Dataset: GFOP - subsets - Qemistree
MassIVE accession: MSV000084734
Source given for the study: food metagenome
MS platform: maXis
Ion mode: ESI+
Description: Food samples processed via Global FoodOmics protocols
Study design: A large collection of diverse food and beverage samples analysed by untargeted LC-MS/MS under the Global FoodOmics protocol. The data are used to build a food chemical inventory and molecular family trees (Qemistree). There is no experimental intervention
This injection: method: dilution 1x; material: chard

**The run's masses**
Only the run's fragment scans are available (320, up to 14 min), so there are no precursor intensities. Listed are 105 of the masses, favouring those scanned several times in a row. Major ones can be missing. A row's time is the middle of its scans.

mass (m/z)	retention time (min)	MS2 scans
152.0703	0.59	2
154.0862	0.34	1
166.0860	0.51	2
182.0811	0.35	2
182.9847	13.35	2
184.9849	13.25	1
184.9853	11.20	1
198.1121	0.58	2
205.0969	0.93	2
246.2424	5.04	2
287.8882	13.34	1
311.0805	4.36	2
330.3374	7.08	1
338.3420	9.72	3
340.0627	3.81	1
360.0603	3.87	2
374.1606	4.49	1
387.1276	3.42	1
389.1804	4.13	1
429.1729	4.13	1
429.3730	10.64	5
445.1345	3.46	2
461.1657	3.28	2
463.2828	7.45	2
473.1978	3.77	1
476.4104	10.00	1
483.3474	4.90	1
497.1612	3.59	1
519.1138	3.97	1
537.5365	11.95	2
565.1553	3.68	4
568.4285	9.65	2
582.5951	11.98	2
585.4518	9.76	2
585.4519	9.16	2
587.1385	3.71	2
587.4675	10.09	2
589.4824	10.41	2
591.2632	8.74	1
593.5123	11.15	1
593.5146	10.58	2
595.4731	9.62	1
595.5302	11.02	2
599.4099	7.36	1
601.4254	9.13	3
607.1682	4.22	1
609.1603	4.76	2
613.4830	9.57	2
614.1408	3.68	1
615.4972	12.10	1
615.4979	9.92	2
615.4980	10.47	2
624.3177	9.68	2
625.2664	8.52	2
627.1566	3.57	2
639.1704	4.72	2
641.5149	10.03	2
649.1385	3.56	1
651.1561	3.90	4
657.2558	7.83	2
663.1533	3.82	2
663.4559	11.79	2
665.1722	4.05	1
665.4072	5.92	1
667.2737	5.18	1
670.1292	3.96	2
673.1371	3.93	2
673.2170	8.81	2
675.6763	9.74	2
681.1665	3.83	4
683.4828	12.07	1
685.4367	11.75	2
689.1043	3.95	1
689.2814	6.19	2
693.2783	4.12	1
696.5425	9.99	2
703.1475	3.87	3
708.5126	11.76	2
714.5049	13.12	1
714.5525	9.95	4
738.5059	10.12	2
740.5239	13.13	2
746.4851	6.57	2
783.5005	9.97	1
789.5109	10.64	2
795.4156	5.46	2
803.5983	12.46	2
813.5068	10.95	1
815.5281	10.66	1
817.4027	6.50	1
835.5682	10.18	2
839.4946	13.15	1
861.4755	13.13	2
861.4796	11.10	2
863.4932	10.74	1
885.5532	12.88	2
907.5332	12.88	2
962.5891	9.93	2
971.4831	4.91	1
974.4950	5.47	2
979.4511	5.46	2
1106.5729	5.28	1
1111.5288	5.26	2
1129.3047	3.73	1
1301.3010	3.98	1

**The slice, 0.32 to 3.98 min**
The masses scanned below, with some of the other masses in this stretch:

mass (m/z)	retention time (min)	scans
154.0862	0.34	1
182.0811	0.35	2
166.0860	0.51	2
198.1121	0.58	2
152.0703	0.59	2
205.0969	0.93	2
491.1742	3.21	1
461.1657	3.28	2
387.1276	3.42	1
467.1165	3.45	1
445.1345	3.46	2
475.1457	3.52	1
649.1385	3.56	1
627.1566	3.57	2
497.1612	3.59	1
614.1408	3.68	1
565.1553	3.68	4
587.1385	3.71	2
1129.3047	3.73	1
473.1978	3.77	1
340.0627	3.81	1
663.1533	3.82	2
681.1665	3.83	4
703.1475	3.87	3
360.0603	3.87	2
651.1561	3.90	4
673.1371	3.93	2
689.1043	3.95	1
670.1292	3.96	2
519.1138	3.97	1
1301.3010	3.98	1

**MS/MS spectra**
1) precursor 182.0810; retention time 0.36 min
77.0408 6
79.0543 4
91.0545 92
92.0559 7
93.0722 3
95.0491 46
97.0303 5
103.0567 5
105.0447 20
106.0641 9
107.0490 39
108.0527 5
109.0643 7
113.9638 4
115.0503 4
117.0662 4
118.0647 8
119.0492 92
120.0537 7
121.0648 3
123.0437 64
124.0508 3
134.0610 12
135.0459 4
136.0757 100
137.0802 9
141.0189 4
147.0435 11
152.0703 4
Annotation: Neutral formula C9H11NO3 ([M+H]+); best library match Tyrosine, SMILES NC(Cc1ccc(O)cc1)C(=O)O. Belongs to Organic acids and derivatives > Carboxylic acids and derivatives.
Peaks: 147.0435 = C9H7O2+; 136.0757 = C8H10NO+ tyrosine immonium; 123.0437 = C7H7O2+; 121.0648 = C8H9O+; 119.0492 = C8H7O+; 118.0647 = C8H8N+; 109.0643 = C7H9O+ (piece *Cc1ccc(O)cc1); 107.0490 = C7H7O+ hydroxybenzyl; 95.0491 = C6H7O+ (piece *c1ccc(O)cc1); 91.0545 = C7H7+ benzyl/tropylium

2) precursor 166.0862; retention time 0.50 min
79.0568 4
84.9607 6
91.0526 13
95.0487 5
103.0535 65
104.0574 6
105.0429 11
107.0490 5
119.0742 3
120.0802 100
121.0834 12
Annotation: Neutral formula C9H11NO2 ([M+H]+); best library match Phenylalanine, SMILES NC(Cc1ccccc1)C(=O)O. Belongs to Organic acids and derivatives > Carboxylic acids and derivatives.
Peaks: 120.0802 = C8H10N+ phenylalanine immonium; 107.0490 = C7H7O+; 103.0535 = C8H7+; 95.0487 = C6H7O+

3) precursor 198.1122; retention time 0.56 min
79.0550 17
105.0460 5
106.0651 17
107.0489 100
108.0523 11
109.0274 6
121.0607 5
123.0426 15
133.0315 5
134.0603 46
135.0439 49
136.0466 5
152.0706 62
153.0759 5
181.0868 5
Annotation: C10H16NO3+; most likely C10H15NO3 as [M+H]+. No structure assigned.
Possible structures for C10H15NO3 [M+H]+ (probability): 4-(2-amino-1-ethoxyethyl)benzene-1,2-diol, CCOC(CN)c1ccc(O)c(O)c1: 0.33; something else: 0.67
Peaks: 181.0868 = C10H13O3+; 152.0706 = C8H10NO2+; 135.0439 = C8H7O2+; 134.0603 = C8H8NO+; 123.0426 = C7H7O2+; 109.0274 = C6H5O2+; 107.0489 = C7H7O+; 106.0651 = C7H8N+; 79.0550 = C6H7+

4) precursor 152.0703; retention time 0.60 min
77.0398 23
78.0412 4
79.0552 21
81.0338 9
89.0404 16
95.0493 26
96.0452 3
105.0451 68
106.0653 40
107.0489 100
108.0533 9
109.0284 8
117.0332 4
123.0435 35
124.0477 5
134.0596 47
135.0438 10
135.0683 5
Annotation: Composition C8H10NO2+; not identified further. Likely class: Phenols.
Possible structures for C8H11NO3 [M+H-H2O]+ (probability): Norepinephrine, NCC(O)c1ccc(O)c(O)c1: 0.33; 2-(2-amino-1-hydroxyethyl)benzene-1,4-diol, NCC(O)c1cc(O)ccc1O: 0.03; something else: 0.64
Peaks: 135.0438 = C8H7O2+; 134.0596 = C8H8NO+; 123.0435 = C7H7O2+; 109.0284 = C6H5O2+; 107.0489 = C7H7O+; 106.0653 = C7H8N+; 95.0493 = C6H7O+; 81.0338 = C5H5O+; 79.0552 = C6H7+; 77.0398 = C6H5+

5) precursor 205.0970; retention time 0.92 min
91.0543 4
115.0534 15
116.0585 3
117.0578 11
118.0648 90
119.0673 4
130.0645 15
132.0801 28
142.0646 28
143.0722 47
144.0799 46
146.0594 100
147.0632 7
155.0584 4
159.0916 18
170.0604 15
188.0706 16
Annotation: Level 2: Tryptophan | C11H12N2O2 | [M+H]+ | NC(Cc1c[nH]c2ccccc12)C(=O)O Regioisomers cannot be ruled out by MS2. Class: Organoheterocyclic compounds / Indoles and derivatives.
Peaks: 188.0706 = C11H10NO2+; 170.0604 = C11H8NO+; 159.0916 = C10H11N2+ tryptophan immonium; 146.0594 = C9H8NO+; 144.0799 = C10H10N+; 142.0646 = C10H8N+; 132.0801 = C9H10N+ (piece *Cc1c[nH]c2ccccc12); 130.0645 = C9H8N+ indolylmethyl (quinolinium); 118.0648 = C8H8N+ (piece *c1c[nH]c2ccccc12); 115.0534 = C9H7+; 91.0543 = C7H7+

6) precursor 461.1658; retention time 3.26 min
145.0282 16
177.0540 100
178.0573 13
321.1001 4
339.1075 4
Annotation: C20H29O12+; most likely C20H28O12 as [M+H]+. No structure assigned.
Possible structures for C20H28O12 [M+H]+ (probability): COc1cc(C=CC(=O)OCC2OC(OCC(O)C(O)CO)C(O)C(O)C2O)ccc1O (in silico): 0.23; something else: 0.77
Peaks: 339.1075 = C16H19O8+; 321.1001 = C9H21O12+; 177.0540 = C10H9O3+; 145.0282 = C9H5O2+

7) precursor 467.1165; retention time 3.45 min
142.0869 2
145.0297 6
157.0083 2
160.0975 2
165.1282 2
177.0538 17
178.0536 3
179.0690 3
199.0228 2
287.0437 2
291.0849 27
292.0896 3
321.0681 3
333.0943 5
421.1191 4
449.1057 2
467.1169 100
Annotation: [M+Na]+ of C19H24O12; probably COc1cc(C=CC(=O)OCC(O)COC2OC(C(=O)O)C(O)C(O)C2O)ccc1O or a near isomer. Likely class: Organooxygen compounds.
Possible structures for C19H24O12 [M+Na]+ (probability): COc1cc(C=CC(=O)OCC(O)COC2OC(C(=O)O)C(O)C(O)C2O)ccc1O: 0.19; COc1cc(C=CC(=O)OCC(CO)OC2OC(C(=O)O)C(O)C(O)C2O)ccc1O (in silico): 0.04; something else: 0.77
Peaks: 467.1169 = C19H24NaO12+ (precursor); 449.1057 = C19H22NaO11+; 177.0538 = C10H9O3+; 165.1282 = C11H17O+

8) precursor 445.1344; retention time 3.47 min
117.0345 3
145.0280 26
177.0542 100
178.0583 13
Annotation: Appears at about the same time as scan 7, and the two masses fit one molecule, C19H24O12, as [M+Na]+ there and [M+H]+ here. The ion is then C19H25O12+.
Peaks: 177.0542 = C10H9O3+; 145.0280 = C9H5O2+

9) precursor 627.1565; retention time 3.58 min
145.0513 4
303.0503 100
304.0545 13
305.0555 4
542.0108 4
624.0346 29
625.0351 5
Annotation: Composition C27H31O17+; not identified further. Likely class: Flavonoids.
Possible structures (probability): Delphinidin 3,5-diglucoside, OCC1OC(Oc2cc3c(OC4OC(CO)C(O)C(O)C4O)cc(O)cc3[o+]c2-c2cc(O)c(O)c(O)c2)C(O)C(O)C1O as [M]+: 0.18; q-Gal-glu, O=c1c(OC2OC(CO)C(O)C(O)C2O)c(-c2ccc(O)c(O)c2)oc2cc(OC3OC(CO)C(O)C(O)C3O)cc(O)c12 as [M+H]+: 0.08; something else: 0.74
Peaks: 303.0503 = C15H11O7+

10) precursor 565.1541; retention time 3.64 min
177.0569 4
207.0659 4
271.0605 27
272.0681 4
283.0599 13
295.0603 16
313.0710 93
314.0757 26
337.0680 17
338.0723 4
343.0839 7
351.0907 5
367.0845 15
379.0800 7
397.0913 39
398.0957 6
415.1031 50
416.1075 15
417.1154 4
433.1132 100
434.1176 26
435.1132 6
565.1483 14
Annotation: Composition C26H29O14+; not identified further.
Peaks: 565.1483 = C26H29O14+ (precursor); 435.1132 = C17H23O13+; 433.1132 = C21H21O10+; 415.1031 = C21H19O9+; 397.0913 = C21H17O8+; 367.0845 = C13H19O12+; 351.0907 = C13H19O11+; 337.0680 = C19H13O6+; 313.0710 = C17H13O6+; 295.0603 = C17H11O5+; 283.0599 = C16H11O5+; 271.0605 = C15H11O5+

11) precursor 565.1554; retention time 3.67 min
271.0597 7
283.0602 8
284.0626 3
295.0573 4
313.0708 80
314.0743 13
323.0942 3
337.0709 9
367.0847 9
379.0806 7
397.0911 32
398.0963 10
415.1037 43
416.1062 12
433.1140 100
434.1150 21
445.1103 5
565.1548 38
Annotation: Composition C26H29O14+; not identified further.
Peaks: 565.1548 = C26H29O14+ (precursor); 445.1103 = C22H21O10+; 433.1140 = C21H21O10+; 415.1037 = C21H19O9+; 397.0911 = C21H17O8+; 367.0847 = C13H19O12+; 337.0709 = C19H13O6+; 313.0708 = C17H13O6+; 283.0602 = C16H11O5+; 271.0597 = C15H11O5+

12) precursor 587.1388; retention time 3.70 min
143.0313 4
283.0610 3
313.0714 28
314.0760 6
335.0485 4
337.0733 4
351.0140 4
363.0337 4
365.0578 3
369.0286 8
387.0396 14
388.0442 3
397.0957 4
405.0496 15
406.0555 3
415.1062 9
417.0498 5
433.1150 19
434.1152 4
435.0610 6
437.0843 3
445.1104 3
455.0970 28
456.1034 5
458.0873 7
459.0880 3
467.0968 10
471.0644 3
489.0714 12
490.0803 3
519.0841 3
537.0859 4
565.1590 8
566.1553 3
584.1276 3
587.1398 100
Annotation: [M+Na]+ of C26H28O14; a weak lead is O=c1cc(-c2ccc(O)cc2)oc2c(C3OC(CO)C(O)C(O)C3OC3OC(CO)C(O)C3O)c(O)cc(O)c12 or something close to it. Another ion of the same compound would help confirm this.
Peaks: 587.1398 = C26H28NaO14+ (precursor); 433.1150 = C21H21O10+; 351.0140 = C9H12NaO13+; 337.0733 = C10H18NaO11+; 143.0313 = C4H8NaO4+

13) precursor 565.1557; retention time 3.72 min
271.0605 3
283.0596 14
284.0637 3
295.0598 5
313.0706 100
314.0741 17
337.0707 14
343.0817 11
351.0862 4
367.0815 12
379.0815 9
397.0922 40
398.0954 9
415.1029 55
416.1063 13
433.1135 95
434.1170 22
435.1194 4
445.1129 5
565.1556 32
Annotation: Appears at about the same time as scan 12, and together they fit one molecule, C26H28O14, as [M+Na]+ there and [M+H]+ here. That would make the ion C26H29O14+.
Peaks: 565.1556 = C26H29O14+ (precursor); 445.1129 = C22H21O10+; 433.1135 = C21H21O10+; 415.1029 = C21H19O9+; 397.0922 = C21H17O8+; 367.0815 = C20H15O7+; 343.0817 = C18H15O7+; 337.0707 = C19H13O6+; 313.0706 = C17H13O6+; 295.0598 = C17H11O5+; 283.0596 = C16H11O5+

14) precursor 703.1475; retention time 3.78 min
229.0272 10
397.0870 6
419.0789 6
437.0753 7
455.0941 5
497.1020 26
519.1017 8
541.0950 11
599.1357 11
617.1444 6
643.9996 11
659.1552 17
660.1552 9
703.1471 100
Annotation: C30H32NaO18+; most likely C30H32O18 as [M+Na]+. No structure assigned.
Possible structures for C30H32O18 [M+Na]+ (probability): O=C(O)CC(=O)OCC1OC(c2c(O)cc(O)c3c(=O)cc(-c4ccc(O)cc4)oc23)C(OC2OC(CO)C(O)C(O)C2O)C(O)C1O: 0.17; O=C(O)CC(=O)OCC1OC(c2c(O)cc(O)c3c(=O)c(-c4ccc(OC5OC(CO)C(O)C(O)C5O)cc4)coc23)C(O)C(O)C1O (in silico): 0.07; something else: 0.76
Peaks: 703.1471 = C30H32NaO18+ (precursor); 659.1552 = C29H32NaO16+; 617.1444 = C27H30NaO15+; 541.0950 = C24H22NaO13+; 497.1020 = C23H22NaO11+; 397.0870 = C19H18NaO8+

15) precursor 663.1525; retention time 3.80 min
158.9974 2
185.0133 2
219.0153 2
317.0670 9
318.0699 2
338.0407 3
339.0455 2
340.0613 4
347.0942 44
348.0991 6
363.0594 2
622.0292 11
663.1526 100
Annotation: [M+Na]+ of C28H32O17; a weak lead is Isorhamnetin 3-gentiobioside, COc1cc(-c2oc3cc(O)cc(O)c3c(=O)c2OC2OC(COC3OC(CO)C(O)C(O)C3O)C(O)C(O)C2O)ccc1O or something close to it. Likely class: Flavonoids.
Possible structures for C28H32O17 [M+Na]+ (probability): Isorhamnetin 3-gentiobioside, COc1cc(-c2oc3cc(O)cc(O)c3c(=O)c2OC2OC(COC3OC(CO)C(O)C(O)C3O)C(O)C(O)C2O)ccc1O: 0.17; COc1cc(O)c2c(=O)c(OC3OC(COC4OC(CO)C(O)C(O)C4O)C(O)C(O)C3O)c(-c3ccc(O)c(O)c3)oc2c1: 0.13; something else: 0.70
Peaks: 663.1526 = C28H32NaO17+ (precursor); 317.0670 = C16H13O7+

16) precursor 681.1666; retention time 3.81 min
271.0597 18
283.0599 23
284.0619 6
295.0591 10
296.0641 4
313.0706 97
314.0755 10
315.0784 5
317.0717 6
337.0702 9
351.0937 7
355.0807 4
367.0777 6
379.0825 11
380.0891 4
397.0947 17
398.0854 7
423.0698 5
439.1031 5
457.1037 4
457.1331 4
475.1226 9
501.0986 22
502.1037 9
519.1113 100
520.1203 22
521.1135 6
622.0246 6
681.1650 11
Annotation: Appears at about the same time as scan 14, and together they fit one molecule, C30H32O18, as [M+Na]+ there and [M+H]+ here. The ion is then C30H33O18+.
Peaks: 681.1650 = C30H33O18+ (precursor); 519.1113 = C24H23O13+; 501.0986 = C24H21O12+; 475.1226 = C23H23O11+; 457.1331 = C20H25O12+; 439.1031 = C23H19O9+; 423.0698 = C22H15O9+; 379.0825 = C21H15O7+; 351.0937 = C13H19O11+; 337.0702 = C19H13O6+; 317.0717 = C9H17O12+; 313.0706 = C17H13O6+; 295.0591 = C17H11O5+; 283.0599 = C16H11O5+; 271.0597 = C15H11O5+

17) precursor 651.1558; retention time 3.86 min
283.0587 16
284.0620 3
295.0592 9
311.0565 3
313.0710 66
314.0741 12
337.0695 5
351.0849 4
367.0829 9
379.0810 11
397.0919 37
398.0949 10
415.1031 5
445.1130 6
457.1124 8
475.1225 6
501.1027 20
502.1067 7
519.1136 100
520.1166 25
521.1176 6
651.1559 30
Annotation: Composition C29H31O17+; not identified further.
Peaks: 651.1559 = C29H31O17+ (precursor); 519.1136 = C24H23O13+; 501.1027 = C24H21O12+; 475.1225 = C23H23O11+; 457.1124 = C23H21O10+; 445.1130 = C22H21O10+; 415.1031 = C21H19O9+; 397.0919 = C21H17O8+; 379.0810 = C21H15O7+; 367.0829 = C20H15O7+; 337.0695 = C19H13O6+; 313.0710 = C17H13O6+; 295.0592 = C17H11O5+; 283.0587 = C16H11O5+

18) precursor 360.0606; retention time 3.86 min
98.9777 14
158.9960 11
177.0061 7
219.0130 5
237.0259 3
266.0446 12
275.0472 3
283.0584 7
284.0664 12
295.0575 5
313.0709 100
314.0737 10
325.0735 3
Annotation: No annotation.

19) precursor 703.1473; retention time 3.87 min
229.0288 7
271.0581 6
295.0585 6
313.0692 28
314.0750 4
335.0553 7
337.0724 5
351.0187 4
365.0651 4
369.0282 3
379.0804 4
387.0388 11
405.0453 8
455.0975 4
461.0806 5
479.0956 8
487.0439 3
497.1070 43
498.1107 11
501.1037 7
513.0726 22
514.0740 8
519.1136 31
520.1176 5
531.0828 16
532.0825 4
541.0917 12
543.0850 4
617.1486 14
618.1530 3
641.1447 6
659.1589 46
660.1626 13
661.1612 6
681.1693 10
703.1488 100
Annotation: C30H32NaO18+; most likely C30H32O18 as [M+Na]+. No structure assigned.
Peaks: 703.1488 = C30H32NaO18+ (precursor); 659.1589 = C29H32NaO16+; 641.1447 = C29H30NaO15+; 541.0917 = C24H22NaO13+; 487.0439 = C20H16NaO13+; 335.0553 = C19H11O6+

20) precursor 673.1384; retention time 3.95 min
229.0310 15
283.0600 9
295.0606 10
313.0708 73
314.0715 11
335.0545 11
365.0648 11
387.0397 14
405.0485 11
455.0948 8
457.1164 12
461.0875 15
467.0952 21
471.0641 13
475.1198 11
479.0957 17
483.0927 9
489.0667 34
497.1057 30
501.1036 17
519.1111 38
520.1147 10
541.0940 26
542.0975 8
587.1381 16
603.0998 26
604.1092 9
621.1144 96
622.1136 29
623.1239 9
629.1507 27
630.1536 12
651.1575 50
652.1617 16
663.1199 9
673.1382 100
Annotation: Composition C29H30NaO17+; not identified further.
Peaks: 673.1382 = C29H30NaO17+ (precursor); 629.1507 = C28H30NaO15+; 541.0940 = C24H22NaO13+; 497.1057 = C23H22NaO11+; 471.0641 = C15H19O17+; 313.0708 = C17H13O6+; 295.0606 = C17H11O5+; 283.0600 = C16H11O5+; 229.0310 = C7H10NaO7+

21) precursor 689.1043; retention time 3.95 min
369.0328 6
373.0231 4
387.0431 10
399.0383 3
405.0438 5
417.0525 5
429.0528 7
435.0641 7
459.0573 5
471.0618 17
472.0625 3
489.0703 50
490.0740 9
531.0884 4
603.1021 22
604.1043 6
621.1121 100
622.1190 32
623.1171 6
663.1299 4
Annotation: Neutral losses: C3H2O3 to 603.1021. Formula candidates: C27H29O19S+ 0.09.

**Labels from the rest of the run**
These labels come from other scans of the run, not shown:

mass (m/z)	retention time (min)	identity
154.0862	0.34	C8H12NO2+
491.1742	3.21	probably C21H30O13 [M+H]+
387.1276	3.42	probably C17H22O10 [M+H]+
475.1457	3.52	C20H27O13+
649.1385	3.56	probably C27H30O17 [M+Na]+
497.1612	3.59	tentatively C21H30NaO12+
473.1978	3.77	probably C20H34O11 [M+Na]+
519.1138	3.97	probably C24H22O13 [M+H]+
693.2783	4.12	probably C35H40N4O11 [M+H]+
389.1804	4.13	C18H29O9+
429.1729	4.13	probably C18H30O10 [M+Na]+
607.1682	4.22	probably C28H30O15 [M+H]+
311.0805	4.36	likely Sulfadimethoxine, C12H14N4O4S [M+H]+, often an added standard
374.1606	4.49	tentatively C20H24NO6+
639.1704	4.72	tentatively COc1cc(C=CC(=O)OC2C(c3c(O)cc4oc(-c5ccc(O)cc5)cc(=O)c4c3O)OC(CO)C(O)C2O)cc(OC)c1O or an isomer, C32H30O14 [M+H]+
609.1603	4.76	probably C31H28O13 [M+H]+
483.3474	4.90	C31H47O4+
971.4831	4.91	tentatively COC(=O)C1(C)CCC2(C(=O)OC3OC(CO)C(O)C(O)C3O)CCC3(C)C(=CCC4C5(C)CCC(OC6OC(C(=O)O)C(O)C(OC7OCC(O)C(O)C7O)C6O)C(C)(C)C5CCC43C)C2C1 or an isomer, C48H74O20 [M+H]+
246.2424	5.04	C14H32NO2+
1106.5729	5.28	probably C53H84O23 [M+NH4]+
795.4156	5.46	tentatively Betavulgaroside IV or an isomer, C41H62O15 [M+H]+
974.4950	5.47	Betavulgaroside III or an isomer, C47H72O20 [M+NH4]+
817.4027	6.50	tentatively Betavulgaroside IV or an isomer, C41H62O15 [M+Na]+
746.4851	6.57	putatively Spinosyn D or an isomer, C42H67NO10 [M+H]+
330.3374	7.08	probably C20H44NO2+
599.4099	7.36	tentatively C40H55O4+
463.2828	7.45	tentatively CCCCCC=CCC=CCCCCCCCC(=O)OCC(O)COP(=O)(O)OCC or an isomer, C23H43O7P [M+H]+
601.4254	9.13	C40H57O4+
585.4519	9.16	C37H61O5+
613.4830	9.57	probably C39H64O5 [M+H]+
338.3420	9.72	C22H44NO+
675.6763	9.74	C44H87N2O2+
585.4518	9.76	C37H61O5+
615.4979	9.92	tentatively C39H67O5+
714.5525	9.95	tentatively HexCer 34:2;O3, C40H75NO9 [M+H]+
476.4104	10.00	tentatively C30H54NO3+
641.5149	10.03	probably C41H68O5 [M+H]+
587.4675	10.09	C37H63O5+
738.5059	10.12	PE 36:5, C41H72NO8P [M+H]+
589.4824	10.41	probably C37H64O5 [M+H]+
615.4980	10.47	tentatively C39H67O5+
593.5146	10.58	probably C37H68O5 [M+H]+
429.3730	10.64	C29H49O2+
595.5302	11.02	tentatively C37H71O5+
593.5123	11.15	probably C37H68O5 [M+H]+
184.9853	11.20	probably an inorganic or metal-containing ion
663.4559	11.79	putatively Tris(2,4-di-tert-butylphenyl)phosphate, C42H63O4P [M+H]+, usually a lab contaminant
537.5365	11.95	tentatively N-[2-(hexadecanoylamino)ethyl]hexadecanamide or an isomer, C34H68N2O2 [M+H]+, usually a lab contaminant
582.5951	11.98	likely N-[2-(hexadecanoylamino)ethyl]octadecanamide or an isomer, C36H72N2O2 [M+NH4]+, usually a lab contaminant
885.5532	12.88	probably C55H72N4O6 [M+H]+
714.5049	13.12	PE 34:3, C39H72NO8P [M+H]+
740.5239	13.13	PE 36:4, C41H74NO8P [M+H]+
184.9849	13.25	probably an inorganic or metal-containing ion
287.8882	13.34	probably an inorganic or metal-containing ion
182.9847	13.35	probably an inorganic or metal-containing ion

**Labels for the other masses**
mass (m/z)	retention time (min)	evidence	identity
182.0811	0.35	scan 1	putatively Tyrosine, C9H11NO3 [M+H]+
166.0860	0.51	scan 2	putatively Phenylalanine, C9H11NO2 [M+H]+
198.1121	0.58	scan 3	probably C10H15NO3 [M+H]+
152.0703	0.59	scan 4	C8H10NO2+
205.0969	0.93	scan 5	putatively Tryptophan, C11H12N2O2 [M+H]+
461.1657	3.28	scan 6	probably C20H28O12 [M+H]+
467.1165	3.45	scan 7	likely COc1cc(C=CC(=O)OCC(O)COC2OC(C(=O)O)C(O)C(O)C2O)ccc1O or an isomer, C19H24O12 [M+Na]+
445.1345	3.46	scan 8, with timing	probably [M+H]+ of the molecule that gives 467.1165 (C19H24O12)
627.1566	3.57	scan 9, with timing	probably [M+H]+ of the molecule that gives 649.1385 (C27H30O17)
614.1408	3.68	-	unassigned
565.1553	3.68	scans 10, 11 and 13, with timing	probably [M+H]+ of the molecule that gives 587.1385 (C26H28O14)
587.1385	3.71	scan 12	tentatively O=c1cc(-c2ccc(O)cc2)oc2c(C3OC(CO)C(O)C(O)C3OC3OC(CO)C(O)C3O)c(O)cc(O)c12 or an isomer, C26H28O14 [M+Na]+
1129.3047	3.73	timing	probably [2M+H]+ of the molecule that gives 587.1385 (C26H28O14)
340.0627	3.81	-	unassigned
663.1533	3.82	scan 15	tentatively Isorhamnetin 3-gentiobioside or an isomer, C28H32O17 [M+Na]+
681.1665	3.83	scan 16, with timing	probably [M+H]+ of the molecule that gives 703.1475 (C30H32O18)
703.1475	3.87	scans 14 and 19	probably C30H32O18 [M+Na]+
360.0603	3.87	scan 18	unassigned
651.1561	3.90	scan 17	C29H31O17+
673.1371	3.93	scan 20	C29H30NaO17+
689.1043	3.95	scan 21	unassigned
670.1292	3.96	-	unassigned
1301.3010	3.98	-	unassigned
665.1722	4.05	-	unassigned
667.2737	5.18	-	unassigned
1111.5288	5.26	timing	probably [M+Na]+ of the molecule that gives 1106.5729 (C53H84O23)
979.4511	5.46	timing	probably [M+Na]+ of the molecule that gives 974.4950 (Betavulgaroside III or an isomer)
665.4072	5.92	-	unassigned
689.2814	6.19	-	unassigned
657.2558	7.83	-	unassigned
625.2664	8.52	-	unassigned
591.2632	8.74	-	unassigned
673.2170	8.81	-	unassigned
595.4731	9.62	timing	probably [M+H-H2O]+ of the molecule that gives 613.4830 (C39H64O5)
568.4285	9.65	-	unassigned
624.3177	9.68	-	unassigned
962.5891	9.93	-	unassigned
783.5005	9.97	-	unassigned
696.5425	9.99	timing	probably [M+H-H2O]+ of the molecule that gives 714.5525 (tentatively HexCer 34:2;O3)
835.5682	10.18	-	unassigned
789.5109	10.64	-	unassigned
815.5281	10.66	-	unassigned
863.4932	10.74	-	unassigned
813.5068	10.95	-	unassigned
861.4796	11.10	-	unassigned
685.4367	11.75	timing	probably [M+Na]+ of the molecule that gives 663.4559 (putatively Tris(2,4-di-tert-butylphenyl)phosphate), usually a lab contaminant
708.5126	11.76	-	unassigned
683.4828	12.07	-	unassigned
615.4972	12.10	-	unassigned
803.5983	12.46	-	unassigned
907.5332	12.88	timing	probably [M+Na]+ of the molecule that gives 885.5532 (C55H72N4O6)
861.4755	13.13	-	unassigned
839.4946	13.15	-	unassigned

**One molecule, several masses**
- At 3.45 min, 2 masses probably come from one molecule, likely COc1cc(C=CC(=O)OCC(O)COC2OC(C(=O)O)C(O)C(O)C2O)ccc1O or an isomer (C19H24O12): 467.1165 [M+Na]+ and 445.1345 [M+H]+.
- At 3.56 min, 2 masses probably come from one molecule, C27H30O17: 649.1385 [M+Na]+ and 627.1566 [M+H]+.
- At 3.71 min, 3 masses probably come from one molecule, tentatively O=c1cc(-c2ccc(O)cc2)oc2c(C3OC(CO)C(O)C(O)C3OC3OC(CO)C(O)C3O)c(O)cc(O)c12 or an isomer (C26H28O14): 587.1385 [M+Na]+, 565.1553 [M+H]+ and 1129.3047 [2M+H]+.
- At 3.87 min, 2 masses probably come from one molecule, C30H32O18: 703.1475 [M+Na]+ and 681.1665 [M+H]+.
- At 5.28 min, 2 masses probably come from one molecule, C53H84O23: 1106.5729 [M+NH4]+ and 1111.5288 [M+Na]+.
- At 5.47 min, 2 masses probably come from one molecule, Betavulgaroside III or an isomer (C47H72O20): 974.4950 [M+NH4]+ and 979.4511 [M+Na]+.
- At 9.57 min, 2 masses probably come from one molecule, C39H64O5: 613.4830 [M+H]+ and 595.4731 [M+H-H2O]+.
- At 9.95 min, 2 masses probably come from one molecule, tentatively HexCer 34:2;O3 (C40H75NO9): 714.5525 [M+H]+ and 696.5425 [M+H-H2O]+.
- At 11.79 min, 2 masses probably come from one molecule, putatively Tris(2,4-di-tert-butylphenyl)phosphate (C42H63O4P), usually a lab contaminant: 663.4559 [M+H]+ and 685.4367 [M+Na]+.
- At 12.88 min, 2 masses probably come from one molecule, C55H72N4O6: 885.5532 [M+H]+ and 907.5332 [M+Na]+.